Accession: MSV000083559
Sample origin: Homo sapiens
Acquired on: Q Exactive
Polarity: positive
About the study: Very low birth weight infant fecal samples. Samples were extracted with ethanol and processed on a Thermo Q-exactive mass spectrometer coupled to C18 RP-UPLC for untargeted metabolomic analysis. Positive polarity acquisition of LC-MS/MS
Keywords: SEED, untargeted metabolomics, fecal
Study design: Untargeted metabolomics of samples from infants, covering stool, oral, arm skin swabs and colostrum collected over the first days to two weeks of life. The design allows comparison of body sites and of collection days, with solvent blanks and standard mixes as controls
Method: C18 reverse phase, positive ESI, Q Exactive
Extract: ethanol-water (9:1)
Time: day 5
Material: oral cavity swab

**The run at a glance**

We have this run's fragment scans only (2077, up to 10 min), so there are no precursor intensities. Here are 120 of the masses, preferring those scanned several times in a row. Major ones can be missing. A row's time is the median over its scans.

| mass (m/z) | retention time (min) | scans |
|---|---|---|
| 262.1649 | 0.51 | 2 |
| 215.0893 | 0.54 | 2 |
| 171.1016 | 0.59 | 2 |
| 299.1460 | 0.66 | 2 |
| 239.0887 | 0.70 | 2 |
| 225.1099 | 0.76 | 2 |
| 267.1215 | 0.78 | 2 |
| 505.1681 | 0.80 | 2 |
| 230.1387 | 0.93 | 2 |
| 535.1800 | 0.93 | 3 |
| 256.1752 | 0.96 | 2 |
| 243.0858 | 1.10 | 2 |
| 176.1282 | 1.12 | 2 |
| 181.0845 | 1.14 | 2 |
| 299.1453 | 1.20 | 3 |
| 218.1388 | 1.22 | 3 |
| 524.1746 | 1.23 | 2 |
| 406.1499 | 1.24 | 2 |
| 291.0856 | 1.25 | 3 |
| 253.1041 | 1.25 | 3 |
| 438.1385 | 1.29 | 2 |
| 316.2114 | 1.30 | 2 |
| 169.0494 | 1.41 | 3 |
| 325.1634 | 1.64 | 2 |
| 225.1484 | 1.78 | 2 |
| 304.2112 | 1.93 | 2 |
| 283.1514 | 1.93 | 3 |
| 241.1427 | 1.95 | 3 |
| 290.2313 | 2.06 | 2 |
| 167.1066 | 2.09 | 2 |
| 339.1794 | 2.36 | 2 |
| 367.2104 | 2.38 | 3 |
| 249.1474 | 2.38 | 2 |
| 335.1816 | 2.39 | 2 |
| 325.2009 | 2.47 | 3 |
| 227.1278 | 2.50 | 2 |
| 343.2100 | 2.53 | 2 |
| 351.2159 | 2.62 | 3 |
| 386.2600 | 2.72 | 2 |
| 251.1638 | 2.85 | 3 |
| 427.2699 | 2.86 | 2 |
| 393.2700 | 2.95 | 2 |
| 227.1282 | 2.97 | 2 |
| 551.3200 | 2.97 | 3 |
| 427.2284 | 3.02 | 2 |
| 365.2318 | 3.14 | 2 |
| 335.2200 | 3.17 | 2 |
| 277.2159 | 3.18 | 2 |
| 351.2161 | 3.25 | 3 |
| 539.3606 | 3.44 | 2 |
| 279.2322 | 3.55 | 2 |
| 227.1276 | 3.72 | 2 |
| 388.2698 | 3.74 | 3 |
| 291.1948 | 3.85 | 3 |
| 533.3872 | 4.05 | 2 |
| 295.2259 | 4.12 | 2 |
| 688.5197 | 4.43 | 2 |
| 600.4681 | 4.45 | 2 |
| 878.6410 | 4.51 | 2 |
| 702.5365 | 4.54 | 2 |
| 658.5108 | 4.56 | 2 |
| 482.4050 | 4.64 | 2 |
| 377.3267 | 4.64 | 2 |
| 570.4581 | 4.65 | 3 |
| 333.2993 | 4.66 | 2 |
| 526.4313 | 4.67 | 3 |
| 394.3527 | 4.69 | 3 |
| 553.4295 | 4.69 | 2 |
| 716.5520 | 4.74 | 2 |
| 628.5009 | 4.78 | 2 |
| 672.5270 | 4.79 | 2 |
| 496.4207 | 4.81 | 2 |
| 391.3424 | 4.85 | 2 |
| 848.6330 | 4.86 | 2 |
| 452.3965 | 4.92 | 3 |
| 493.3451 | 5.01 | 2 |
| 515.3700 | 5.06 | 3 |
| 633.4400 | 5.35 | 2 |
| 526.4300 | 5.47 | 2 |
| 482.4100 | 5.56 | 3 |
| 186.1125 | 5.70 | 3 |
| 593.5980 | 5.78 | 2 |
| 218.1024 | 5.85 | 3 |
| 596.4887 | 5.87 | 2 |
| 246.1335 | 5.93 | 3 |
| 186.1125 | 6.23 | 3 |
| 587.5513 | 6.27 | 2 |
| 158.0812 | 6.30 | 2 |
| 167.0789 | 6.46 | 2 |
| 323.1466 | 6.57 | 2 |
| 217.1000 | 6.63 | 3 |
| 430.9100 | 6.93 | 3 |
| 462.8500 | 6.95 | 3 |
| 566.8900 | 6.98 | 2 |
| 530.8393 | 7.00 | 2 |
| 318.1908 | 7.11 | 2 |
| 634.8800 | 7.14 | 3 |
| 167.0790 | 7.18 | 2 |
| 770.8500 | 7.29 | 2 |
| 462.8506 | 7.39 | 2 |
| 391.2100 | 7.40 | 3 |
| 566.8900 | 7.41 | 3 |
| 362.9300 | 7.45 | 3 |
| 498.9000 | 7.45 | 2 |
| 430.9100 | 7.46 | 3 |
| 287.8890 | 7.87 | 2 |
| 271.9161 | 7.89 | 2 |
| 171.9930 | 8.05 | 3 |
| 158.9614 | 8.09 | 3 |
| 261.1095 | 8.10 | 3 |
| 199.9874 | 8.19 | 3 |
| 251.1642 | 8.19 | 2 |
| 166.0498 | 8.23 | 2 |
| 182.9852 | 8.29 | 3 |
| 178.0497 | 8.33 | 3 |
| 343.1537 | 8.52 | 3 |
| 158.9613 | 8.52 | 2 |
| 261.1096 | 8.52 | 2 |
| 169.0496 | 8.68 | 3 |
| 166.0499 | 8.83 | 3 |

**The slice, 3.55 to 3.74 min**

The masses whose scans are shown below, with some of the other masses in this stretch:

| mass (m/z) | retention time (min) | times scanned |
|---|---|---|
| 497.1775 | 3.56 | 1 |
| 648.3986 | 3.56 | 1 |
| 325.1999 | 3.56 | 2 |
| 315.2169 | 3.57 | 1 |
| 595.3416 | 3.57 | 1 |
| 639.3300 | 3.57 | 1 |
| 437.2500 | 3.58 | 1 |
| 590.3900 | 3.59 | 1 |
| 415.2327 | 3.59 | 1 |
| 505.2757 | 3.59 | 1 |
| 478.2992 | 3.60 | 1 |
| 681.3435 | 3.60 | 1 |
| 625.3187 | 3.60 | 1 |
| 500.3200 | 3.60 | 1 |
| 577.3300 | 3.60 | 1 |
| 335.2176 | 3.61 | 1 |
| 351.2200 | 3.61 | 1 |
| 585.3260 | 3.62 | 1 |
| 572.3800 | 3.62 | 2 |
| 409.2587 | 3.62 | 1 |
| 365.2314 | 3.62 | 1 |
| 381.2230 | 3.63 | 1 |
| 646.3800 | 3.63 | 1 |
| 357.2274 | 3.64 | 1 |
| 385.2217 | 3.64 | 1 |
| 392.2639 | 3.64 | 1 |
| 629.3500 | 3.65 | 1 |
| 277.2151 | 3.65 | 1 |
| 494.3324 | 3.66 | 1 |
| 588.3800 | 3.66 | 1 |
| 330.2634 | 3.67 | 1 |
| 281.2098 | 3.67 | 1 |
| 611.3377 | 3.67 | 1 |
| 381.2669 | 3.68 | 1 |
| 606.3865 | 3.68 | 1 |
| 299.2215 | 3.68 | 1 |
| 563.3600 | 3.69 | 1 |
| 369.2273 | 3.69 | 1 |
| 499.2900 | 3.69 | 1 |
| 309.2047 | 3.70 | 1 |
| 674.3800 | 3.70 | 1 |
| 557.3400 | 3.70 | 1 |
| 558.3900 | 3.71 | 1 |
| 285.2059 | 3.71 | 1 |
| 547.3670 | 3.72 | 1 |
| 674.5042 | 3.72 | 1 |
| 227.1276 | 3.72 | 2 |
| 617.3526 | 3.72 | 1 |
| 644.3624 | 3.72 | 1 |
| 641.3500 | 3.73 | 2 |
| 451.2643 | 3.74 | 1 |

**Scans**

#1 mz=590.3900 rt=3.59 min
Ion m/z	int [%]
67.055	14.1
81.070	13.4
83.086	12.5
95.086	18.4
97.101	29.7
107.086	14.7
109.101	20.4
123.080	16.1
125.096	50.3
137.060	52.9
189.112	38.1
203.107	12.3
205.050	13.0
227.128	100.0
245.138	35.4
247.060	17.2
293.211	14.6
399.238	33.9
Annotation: Ion formula probably C30H56NO10+. Another ion of the same compound would help confirm this.
Annotated peaks: m/z 67.055 C5H7+; m/z 81.070 C6H9+; m/z 83.086 C6H11+; m/z 95.086 C7H11+; m/z 97.101 C7H13+; m/z 107.086 C8H11+; m/z 109.101 C8H13+; m/z 137.060 C8H9O2+; m/z 189.112 C9H17O4+; m/z 203.107 C13H15O2+; m/z 205.050 C11H9O4+; m/z 227.128 C12H19O4+; m/z 245.138 C12H21O5+; m/z 247.060 C13H11O5+; m/z 293.211 C18H29O3+; m/z 399.238 C21H35O7+

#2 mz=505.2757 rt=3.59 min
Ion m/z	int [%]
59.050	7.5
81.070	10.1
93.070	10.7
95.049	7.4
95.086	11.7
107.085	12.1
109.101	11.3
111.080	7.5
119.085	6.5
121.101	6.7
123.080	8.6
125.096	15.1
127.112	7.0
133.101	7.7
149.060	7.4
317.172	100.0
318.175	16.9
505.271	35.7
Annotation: Ion C26H42NaO8+, likely [M+Na]+ of C26H42O8; structure open. This scan alone may not settle the call.
Annotated peaks: m/z 59.050 C3H7O+; m/z 81.070 C6H9+; m/z 93.070 C7H9+; m/z 95.049 C6H7O+; m/z 95.086 C7H11+; m/z 107.085 C8H11+; m/z 109.101 C8H13+; m/z 111.080 C7H11O+; m/z 119.085 C9H11+; m/z 127.112 C8H15O+; m/z 149.060 C9H9O2+; m/z 317.172 C17H26NaO4+

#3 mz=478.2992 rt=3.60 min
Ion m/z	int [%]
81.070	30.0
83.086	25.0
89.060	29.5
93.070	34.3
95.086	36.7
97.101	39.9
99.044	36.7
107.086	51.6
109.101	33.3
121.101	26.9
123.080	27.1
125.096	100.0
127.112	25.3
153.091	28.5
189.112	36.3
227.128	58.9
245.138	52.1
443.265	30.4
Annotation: Ion C23H44NO9+, likely [M+NH4]+ of C23H40O9; structure open.
Annotated peaks: m/z 81.070 C6H9+; m/z 83.086 C6H11+; m/z 89.060 C4H9O2+; m/z 93.070 C7H9+; m/z 95.086 C7H11+; m/z 97.101 C7H13+; m/z 99.044 C5H7O2+; m/z 107.086 C8H11+; m/z 109.101 C8H13+; m/z 127.112 C8H15O+; m/z 153.091 C9H13O2+; m/z 189.112 C9H17O4+; m/z 227.128 C12H19O4+; m/z 245.138 C12H21O5+; m/z 443.265 C23H39O8+

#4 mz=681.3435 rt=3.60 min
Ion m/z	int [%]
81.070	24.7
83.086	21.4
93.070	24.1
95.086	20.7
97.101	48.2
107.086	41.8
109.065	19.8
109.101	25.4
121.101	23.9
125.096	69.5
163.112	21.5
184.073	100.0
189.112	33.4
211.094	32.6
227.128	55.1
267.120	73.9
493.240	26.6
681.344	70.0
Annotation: Low-mass fragments fit 109.101 C8H13+, 109.065 C7H9O+, 107.086 C8H11+, 97.101 C7H13+, 95.086 C7H11+, 93.070 C7H9+, 83.086 C6H11+, 81.070 C6H9+. Formula candidates: C33H54NaO13+ 0.14.

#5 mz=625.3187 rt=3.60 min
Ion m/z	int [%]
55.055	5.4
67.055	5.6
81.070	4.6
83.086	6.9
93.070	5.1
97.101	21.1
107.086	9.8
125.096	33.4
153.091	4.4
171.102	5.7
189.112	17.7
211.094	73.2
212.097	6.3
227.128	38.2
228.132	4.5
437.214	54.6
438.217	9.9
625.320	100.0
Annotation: Ion formula probably C30H50NaO12+.
Annotated peaks: m/z 55.055 C4H7+; m/z 67.055 C5H7+; m/z 81.070 C6H9+; m/z 83.086 C6H11+; m/z 93.070 C7H9+; m/z 97.101 C7H13+; m/z 107.086 C8H11+; m/z 153.091 C9H13O2+; m/z 171.102 C9H15O3+; m/z 189.112 C9H17O4+; m/z 211.094 C9H16NaO4+; m/z 227.128 C12H19O4+; m/z 437.214 C21H34NaO8+; m/z 625.320 C30H50NaO12+ (precursor)

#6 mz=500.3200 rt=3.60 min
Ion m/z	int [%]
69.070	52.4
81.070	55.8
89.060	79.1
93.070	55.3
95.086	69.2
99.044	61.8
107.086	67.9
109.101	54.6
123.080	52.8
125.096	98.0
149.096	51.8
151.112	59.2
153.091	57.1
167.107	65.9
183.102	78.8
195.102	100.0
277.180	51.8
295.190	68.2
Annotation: Appears at about the same time as scan 2, and together they fit one molecule, C26H42O8, as [M+Na]+ there and [M+NH4]+ here. The ion is then C26H46NO8+.
Annotated peaks: m/z 69.070 C5H9+; m/z 81.070 C6H9+; m/z 89.060 C4H9O2+; m/z 93.070 C7H9+; m/z 95.086 C7H11+; m/z 99.044 C5H7O2+; m/z 107.086 C8H11+; m/z 109.101 C8H13+; m/z 151.112 C10H15O+; m/z 153.091 C9H13O2+; m/z 167.107 C10H15O2+; m/z 183.102 C10H15O3+; m/z 195.102 C11H15O3+; m/z 277.180 C17H25O3+; m/z 295.190 C17H27O4+

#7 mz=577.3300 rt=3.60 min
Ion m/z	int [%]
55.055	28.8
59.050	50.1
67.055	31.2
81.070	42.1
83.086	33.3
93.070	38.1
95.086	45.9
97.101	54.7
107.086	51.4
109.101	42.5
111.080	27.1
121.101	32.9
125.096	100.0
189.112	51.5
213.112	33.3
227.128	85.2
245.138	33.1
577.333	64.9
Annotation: Low-mass fragments fit 111.080 C7H11O+, 109.101 C8H13+, 107.086 C8H11+, 97.101 C7H13+, 95.086 C7H11+, 93.070 C7H9+, 83.086 C6H11+, 81.070 C6H9+, 67.055 C5H7+, 59.050 C3H7O+, 55.055 C4H7+. Formula candidates: C39H45O4+ 0.42; C31H49N2O6S+ 0.18.

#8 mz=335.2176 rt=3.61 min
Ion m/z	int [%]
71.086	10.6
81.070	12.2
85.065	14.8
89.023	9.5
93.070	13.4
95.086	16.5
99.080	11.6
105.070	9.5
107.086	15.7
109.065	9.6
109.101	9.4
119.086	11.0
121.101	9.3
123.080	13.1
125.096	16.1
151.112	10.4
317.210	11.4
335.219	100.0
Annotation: Ion C18H32NaO4+, likely [M+Na]+ of C18H32O4; structure open. This scan alone may not settle the call.
Annotated peaks: m/z 71.086 C5H11+; m/z 81.070 C6H9+; m/z 85.065 C5H9O+; m/z 89.023 C3H5O3+; m/z 93.070 C7H9+; m/z 95.086 C7H11+; m/z 99.080 C6H11O+; m/z 105.070 C8H9+; m/z 107.086 C8H11+; m/z 109.065 C7H9O+; m/z 109.101 C8H13+; m/z 119.086 C9H11+; m/z 151.112 C10H15O+; m/z 317.210 C18H30NaO3+; m/z 335.219 C18H32NaO4+ (precursor)

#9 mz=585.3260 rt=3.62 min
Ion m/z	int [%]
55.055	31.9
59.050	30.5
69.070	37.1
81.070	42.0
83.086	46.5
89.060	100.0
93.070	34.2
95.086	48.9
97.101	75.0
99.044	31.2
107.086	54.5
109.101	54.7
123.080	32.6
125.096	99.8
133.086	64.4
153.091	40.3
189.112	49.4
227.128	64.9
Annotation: Ion formula probably C30H49O11+.
Annotated peaks: m/z 55.055 C4H7+; m/z 59.050 C3H7O+; m/z 69.070 C5H9+; m/z 81.070 C6H9+; m/z 83.086 C6H11+; m/z 89.060 C4H9O2+; m/z 93.070 C7H9+; m/z 95.086 C7H11+; m/z 97.101 C7H13+; m/z 99.044 C5H7O2+; m/z 107.086 C8H11+; m/z 109.101 C8H13+; m/z 153.091 C9H13O2+; m/z 189.112 C9H17O4+; m/z 227.128 C12H19O4+

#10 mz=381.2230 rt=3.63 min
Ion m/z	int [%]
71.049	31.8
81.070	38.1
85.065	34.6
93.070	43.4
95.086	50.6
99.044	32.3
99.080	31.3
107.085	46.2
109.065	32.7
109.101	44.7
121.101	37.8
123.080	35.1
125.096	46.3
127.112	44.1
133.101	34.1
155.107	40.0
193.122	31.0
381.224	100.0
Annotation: Ion formula probably C19H34NaO6+. Another ion of the same compound would help confirm this.
Annotated peaks: m/z 71.049 C4H7O+; m/z 81.070 C6H9+; m/z 85.065 C5H9O+; m/z 93.070 C7H9+; m/z 95.086 C7H11+; m/z 99.044 C5H7O2+; m/z 99.080 C6H11O+; m/z 107.085 C8H11+; m/z 109.065 C7H9O+; m/z 109.101 C8H13+; m/z 127.112 C8H15O+; m/z 155.107 C9H15O2+; m/z 193.122 C12H17O2+; m/z 381.224 C19H34NaO6+ (precursor)

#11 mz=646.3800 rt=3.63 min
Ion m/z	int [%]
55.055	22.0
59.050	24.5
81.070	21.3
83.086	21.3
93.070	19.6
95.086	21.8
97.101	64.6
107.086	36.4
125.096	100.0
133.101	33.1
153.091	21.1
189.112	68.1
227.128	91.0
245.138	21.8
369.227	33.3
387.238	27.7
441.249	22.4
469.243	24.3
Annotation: Formula candidates: C32H56NO12+ 0.56. Top candidate: [M+NH4]+ of C32H52O12. Assuming C32H56NO12+: assigned ions: 469.243 C24H37O9+, 441.249 C23H37O8+, 387.238 C20H35O7+, 369.227 C20H33O6+, 245.138 C12H21O5+, 227.128 C12H19O4+, 189.112 C9H17O4+, 153.091 C9H13O2+, 107.086 C8H11+, 97.101 C7H13+, 95.086 C7H11+, 93.070 C7H9+, 83.086 C6H11+, 81.070 C6H9+, 59.050 C3H7O+, 55.055 C4H7+.

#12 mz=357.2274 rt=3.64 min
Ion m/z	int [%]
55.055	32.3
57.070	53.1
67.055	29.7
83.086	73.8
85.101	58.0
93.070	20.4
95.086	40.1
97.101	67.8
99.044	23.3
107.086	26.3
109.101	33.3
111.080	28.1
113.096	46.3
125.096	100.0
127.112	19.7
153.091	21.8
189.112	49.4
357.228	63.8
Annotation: Ion formula probably C19H33O6+. Another ion of the same compound would help confirm this.
Annotated peaks: m/z 55.055 C4H7+; m/z 57.070 C4H9+; m/z 67.055 C5H7+; m/z 83.086 C6H11+; m/z 85.101 C6H13+; m/z 93.070 C7H9+; m/z 95.086 C7H11+; m/z 97.101 C7H13+; m/z 99.044 C5H7O2+; m/z 107.086 C8H11+; m/z 109.101 C8H13+; m/z 111.080 C7H11O+; m/z 113.096 C7H13O+; m/z 127.112 C8H15O+; m/z 153.091 C9H13O2+; m/z 189.112 C9H17O4+; m/z 357.228 C19H33O6+ (precursor)

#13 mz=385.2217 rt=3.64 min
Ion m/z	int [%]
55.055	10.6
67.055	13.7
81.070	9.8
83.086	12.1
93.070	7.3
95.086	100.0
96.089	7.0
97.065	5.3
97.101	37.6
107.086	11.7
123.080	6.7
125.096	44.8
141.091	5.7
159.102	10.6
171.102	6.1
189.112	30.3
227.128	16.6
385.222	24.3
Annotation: Formula candidates: C20H33O7+ 0.77. Assuming C20H33O7+: fragments: 227.128 C12H19O4+, 189.112 C9H17O4+, 171.102 C9H15O3+, 159.102 C8H15O3+, 141.091 C8H13O2+, 107.086 C8H11+, 97.101 C7H13+, 97.065 C6H9O+, 95.086 C7H11+, 93.070 C7H9+, 83.086 C6H11+, 81.070 C6H9+, 67.055 C5H7+, 55.055 C4H7+. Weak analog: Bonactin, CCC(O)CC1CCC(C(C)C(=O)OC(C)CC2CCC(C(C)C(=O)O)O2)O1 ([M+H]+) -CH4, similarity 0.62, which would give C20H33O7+.

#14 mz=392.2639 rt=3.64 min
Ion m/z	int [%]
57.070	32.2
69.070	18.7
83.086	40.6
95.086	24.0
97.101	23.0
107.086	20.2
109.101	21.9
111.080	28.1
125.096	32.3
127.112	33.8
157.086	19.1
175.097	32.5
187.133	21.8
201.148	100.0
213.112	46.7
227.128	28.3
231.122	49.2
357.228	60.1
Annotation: Ion formula probably C19H38NO7+.
Annotated peaks: m/z 57.070 C4H9+; m/z 69.070 C5H9+; m/z 83.086 C6H11+; m/z 95.086 C7H11+; m/z 97.101 C7H13+; m/z 107.086 C8H11+; m/z 109.101 C8H13+; m/z 111.080 C7H11O+; m/z 127.112 C8H15O+; m/z 157.086 C8H13O3+; m/z 175.097 C8H15O4+; m/z 187.133 C10H19O3+; m/z 201.148 C11H21O3+; m/z 213.112 C11H17O4+; m/z 231.122 C11H19O5+; m/z 357.228 C19H33O6+

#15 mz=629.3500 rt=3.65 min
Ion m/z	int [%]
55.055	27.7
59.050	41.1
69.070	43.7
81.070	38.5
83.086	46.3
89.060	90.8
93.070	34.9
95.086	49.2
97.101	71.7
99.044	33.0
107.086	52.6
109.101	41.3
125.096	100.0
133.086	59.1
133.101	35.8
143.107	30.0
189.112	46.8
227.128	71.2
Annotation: Low-mass fragments fit 143.107 C8H15O2+, 109.101 C8H13+, 107.086 C8H11+, 99.044 C5H7O2+, 97.101 C7H13+, 95.086 C7H11+, 93.070 C7H9+, 89.060 C4H9O2+, 83.086 C6H11+, 81.070 C6H9+, 69.070 C5H9+, 59.050 C3H7O+, 55.055 C4H7+. Often a marker: 89.060 (polyethylene glycol unit); isomers are possible. Formula candidates: C32H53O12+ 0.13.

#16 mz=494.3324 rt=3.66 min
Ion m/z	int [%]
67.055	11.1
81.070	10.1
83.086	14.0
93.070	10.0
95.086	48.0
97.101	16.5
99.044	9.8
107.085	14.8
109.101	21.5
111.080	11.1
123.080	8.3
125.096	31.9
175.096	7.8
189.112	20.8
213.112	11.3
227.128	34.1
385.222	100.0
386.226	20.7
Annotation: Ion formula probably C24H48NO9+. Another ion of the same compound would help confirm this.
Annotated peaks: m/z 67.055 C5H7+; m/z 81.070 C6H9+; m/z 83.086 C6H11+; m/z 93.070 C7H9+; m/z 95.086 C7H11+; m/z 97.101 C7H13+; m/z 99.044 C5H7O2+; m/z 107.085 C8H11+; m/z 109.101 C8H13+; m/z 111.080 C7H11O+; m/z 175.096 C8H15O4+; m/z 189.112 C9H17O4+; m/z 213.112 C11H17O4+; m/z 227.128 C12H19O4+

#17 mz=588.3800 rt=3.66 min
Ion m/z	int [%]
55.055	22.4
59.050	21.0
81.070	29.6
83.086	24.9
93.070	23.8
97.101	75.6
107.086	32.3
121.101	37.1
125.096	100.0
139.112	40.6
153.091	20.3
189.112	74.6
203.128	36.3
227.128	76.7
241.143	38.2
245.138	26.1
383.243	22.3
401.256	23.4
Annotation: Low-mass fragments fit 107.086 C8H11+, 97.101 C7H13+, 93.070 C7H9+, 83.086 C6H11+, 81.070 C6H9+, 59.050 C3H7O+, 55.055 C4H7+. Formula candidates: C34H55NO5P+ 0.21.

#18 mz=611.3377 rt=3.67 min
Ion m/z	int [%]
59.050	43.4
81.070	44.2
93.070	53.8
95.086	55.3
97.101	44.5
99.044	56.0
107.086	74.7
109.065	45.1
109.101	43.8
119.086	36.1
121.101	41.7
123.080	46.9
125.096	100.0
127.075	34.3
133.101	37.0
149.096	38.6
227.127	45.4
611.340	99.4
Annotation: Ion formula probably C30H52NaO11+.
Annotated peaks: m/z 59.050 C3H7O+; m/z 81.070 C6H9+; m/z 93.070 C7H9+; m/z 95.086 C7H11+; m/z 97.101 C7H13+; m/z 99.044 C5H7O2+; m/z 107.086 C8H11+; m/z 109.065 C7H9O+; m/z 109.101 C8H13+; m/z 119.086 C9H11+; m/z 127.075 C7H11O2+; m/z 227.127 C12H19O4+; m/z 611.340 C30H52NaO11+ (precursor)

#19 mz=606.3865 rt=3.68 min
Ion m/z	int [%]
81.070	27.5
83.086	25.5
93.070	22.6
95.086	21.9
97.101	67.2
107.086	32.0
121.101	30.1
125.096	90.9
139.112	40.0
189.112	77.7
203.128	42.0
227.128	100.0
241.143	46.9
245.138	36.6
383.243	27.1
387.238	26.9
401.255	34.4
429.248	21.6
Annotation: Ion formula probably C30H56NO11+.
Annotated peaks: m/z 81.070 C6H9+; m/z 83.086 C6H11+; m/z 93.070 C7H9+; m/z 95.086 C7H11+; m/z 97.101 C7H13+; m/z 107.086 C8H11+; m/z 139.112 C9H15O+; m/z 189.112 C9H17O4+; m/z 203.128 C10H19O4+; m/z 227.128 C12H19O4+; m/z 241.143 C13H21O4+; m/z 245.138 C12H21O5+; m/z 383.243 C21H35O6+; m/z 387.238 C20H35O7+; m/z 401.255 C21H37O7+; m/z 429.248 C22H37O8+

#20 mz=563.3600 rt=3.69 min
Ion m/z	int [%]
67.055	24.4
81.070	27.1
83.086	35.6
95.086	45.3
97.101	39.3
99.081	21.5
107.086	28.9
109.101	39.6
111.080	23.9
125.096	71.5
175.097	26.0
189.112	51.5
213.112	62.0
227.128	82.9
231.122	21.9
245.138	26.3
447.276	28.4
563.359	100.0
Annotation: Low-mass fragments fit 111.080 C7H11O+, 109.101 C8H13+, 107.086 C8H11+, 99.081 C6H11O+, 97.101 C7H13+, 95.086 C7H11+, 83.086 C6H11+, 81.070 C6H9+, 67.055 C5H7+. Formula candidates: C32H51O8+ 0.21.

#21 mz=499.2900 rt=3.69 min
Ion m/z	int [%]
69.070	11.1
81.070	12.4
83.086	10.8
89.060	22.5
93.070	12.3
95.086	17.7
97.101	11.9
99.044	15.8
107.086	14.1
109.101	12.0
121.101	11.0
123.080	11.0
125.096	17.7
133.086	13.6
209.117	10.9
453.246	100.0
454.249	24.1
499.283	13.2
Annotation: Formula candidates: C26H43O9+ 0.70. Assuming C26H43O9+: fragments: 453.246 C24H37O8+, 209.117 C12H17O3+, 109.101 C8H13+, 107.086 C8H11+, 99.044 C5H7O2+, 97.101 C7H13+, 95.086 C7H11+, 93.070 C7H9+, 89.060 C4H9O2+, 83.086 C6H11+, 81.070 C6H9+, 69.070 C5H9+.

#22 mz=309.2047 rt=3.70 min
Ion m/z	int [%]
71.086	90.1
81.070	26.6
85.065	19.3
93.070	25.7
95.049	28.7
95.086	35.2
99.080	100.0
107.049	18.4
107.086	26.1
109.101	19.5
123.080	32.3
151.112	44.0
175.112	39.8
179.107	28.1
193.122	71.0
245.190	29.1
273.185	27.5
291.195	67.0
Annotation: A weak lead: FA 18:4;O2, C18H28O4, [M+H]+.
Annotated peaks: m/z 71.086 C5H11+; m/z 81.070 C6H9+; m/z 85.065 C5H9O+; m/z 93.070 C7H9+; m/z 95.049 C6H7O+; m/z 95.086 C7H11+; m/z 99.080 C6H11O+; m/z 107.049 C7H7O+; m/z 107.086 C8H11+; m/z 109.101 C8H13+; m/z 151.112 C10H15O+; m/z 175.112 C12H15O+; m/z 179.107 C11H15O2+; m/z 193.122 C12H17O2+; m/z 245.190 C17H25O+; m/z 273.185 C18H25O2+; m/z 291.195 C18H27O3+

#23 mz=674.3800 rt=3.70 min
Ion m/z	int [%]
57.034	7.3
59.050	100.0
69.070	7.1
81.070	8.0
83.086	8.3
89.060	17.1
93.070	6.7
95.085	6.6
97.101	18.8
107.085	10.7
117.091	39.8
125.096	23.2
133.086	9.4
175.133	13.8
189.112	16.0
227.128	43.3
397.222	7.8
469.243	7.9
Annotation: Low-mass fragments fit 117.091 C6H13O2+, 107.085 C8H11+, 97.101 C7H13+, 95.085 C7H11+, 93.070 C7H9+, 89.060 C4H9O2+, 83.086 C6H11+, 81.070 C6H9+, 69.070 C5H9+, 59.050 C3H7O+, 57.034 C3H5O+. Often a marker: 89.060 (polyethylene glycol unit); isomers are possible.

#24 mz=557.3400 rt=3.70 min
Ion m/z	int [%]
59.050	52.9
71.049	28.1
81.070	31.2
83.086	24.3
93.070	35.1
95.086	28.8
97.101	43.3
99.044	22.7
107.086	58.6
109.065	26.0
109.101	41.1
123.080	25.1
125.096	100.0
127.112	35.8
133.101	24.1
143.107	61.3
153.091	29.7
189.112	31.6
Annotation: Low-mass fragments fit 143.107 C8H15O2+, 127.112 C8H15O+, 109.101 C8H13+, 109.065 C7H9O+, 107.086 C8H11+, 99.044 C5H7O2+, 97.101 C7H13+, 95.086 C7H11+, 93.070 C7H9+, 83.086 C6H11+, 81.070 C6H9+, 71.049 C4H7O+, 59.050 C3H7O+. Formula candidates: C32H49N2O4S+ 0.11.

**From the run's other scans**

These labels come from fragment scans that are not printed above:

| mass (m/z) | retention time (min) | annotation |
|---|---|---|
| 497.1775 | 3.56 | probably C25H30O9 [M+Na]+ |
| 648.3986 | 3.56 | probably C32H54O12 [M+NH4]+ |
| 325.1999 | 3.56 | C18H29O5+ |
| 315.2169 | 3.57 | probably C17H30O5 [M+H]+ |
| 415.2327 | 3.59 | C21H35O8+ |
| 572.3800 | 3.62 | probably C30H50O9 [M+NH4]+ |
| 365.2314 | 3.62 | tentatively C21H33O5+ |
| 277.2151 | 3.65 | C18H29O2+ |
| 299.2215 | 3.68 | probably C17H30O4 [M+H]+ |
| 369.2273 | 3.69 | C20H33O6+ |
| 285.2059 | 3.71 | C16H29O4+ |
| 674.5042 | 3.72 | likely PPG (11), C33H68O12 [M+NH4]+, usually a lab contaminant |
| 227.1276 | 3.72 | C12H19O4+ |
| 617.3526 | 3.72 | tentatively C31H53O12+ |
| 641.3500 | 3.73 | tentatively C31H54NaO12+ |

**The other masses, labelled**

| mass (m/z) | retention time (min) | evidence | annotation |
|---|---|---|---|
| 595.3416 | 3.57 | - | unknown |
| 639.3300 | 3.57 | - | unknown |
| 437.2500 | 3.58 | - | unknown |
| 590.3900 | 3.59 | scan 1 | tentatively C30H56NO10+ |
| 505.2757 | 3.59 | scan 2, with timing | probably [M+Na]+ of the molecule that gives 500.3200 (C26H42O8) |
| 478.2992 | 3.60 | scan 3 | probably C23H40O9 [M+NH4]+ |
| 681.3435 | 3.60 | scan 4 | unknown |
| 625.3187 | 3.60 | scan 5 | tentatively C30H50NaO12+ |
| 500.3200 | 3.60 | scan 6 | probably C26H42O8 [M+NH4]+ |
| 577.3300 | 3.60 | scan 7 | unknown |
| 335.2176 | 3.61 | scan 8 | probably C18H32O4 [M+Na]+ |
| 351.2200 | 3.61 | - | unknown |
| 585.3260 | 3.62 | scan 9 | tentatively C30H49O11+ |
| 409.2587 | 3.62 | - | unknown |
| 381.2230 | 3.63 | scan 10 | tentatively C19H34NaO6+ |
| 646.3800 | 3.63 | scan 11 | unknown |
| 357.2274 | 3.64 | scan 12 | tentatively C19H33O6+ |
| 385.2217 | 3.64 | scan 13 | unknown |
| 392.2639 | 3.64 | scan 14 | tentatively C19H38NO7+ |
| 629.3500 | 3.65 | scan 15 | unknown |
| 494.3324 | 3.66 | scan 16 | tentatively C24H48NO9+ |
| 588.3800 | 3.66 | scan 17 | unknown |
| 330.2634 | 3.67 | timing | probably [M+NH4]+ of the molecule that gives 335.2176 (C18H32O4) |
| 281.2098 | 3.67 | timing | probably [M+H-H2O]+ of the molecule that gives 299.2215 (C17H30O4) |
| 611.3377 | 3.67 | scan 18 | tentatively C30H52NaO11+ |
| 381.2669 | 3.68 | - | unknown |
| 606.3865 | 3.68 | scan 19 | tentatively C30H56NO11+ |
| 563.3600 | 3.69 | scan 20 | unknown |
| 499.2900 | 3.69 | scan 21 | unknown |
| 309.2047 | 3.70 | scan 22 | tentatively FA 18:4;O2, C18H28O4 [M+H]+ |
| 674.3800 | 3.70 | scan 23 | unknown |
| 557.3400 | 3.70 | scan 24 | unknown |
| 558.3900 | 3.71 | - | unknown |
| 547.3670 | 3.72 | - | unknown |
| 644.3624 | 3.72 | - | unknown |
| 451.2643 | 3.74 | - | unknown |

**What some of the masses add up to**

- At 3.60 min, 2 masses probably come from one molecule, C26H42O8: 500.3200 [M+NH4]+ and 505.2757 [M+Na]+.
- At 3.61 min, 2 masses probably come from one molecule, C18H32O4: 335.2176 [M+Na]+ and 330.2634 [M+NH4]+.
- At 3.68 min, 2 masses probably come from one molecule, C17H30O4: 299.2215 [M+H]+ and 281.2098 [M+H-H2O]+.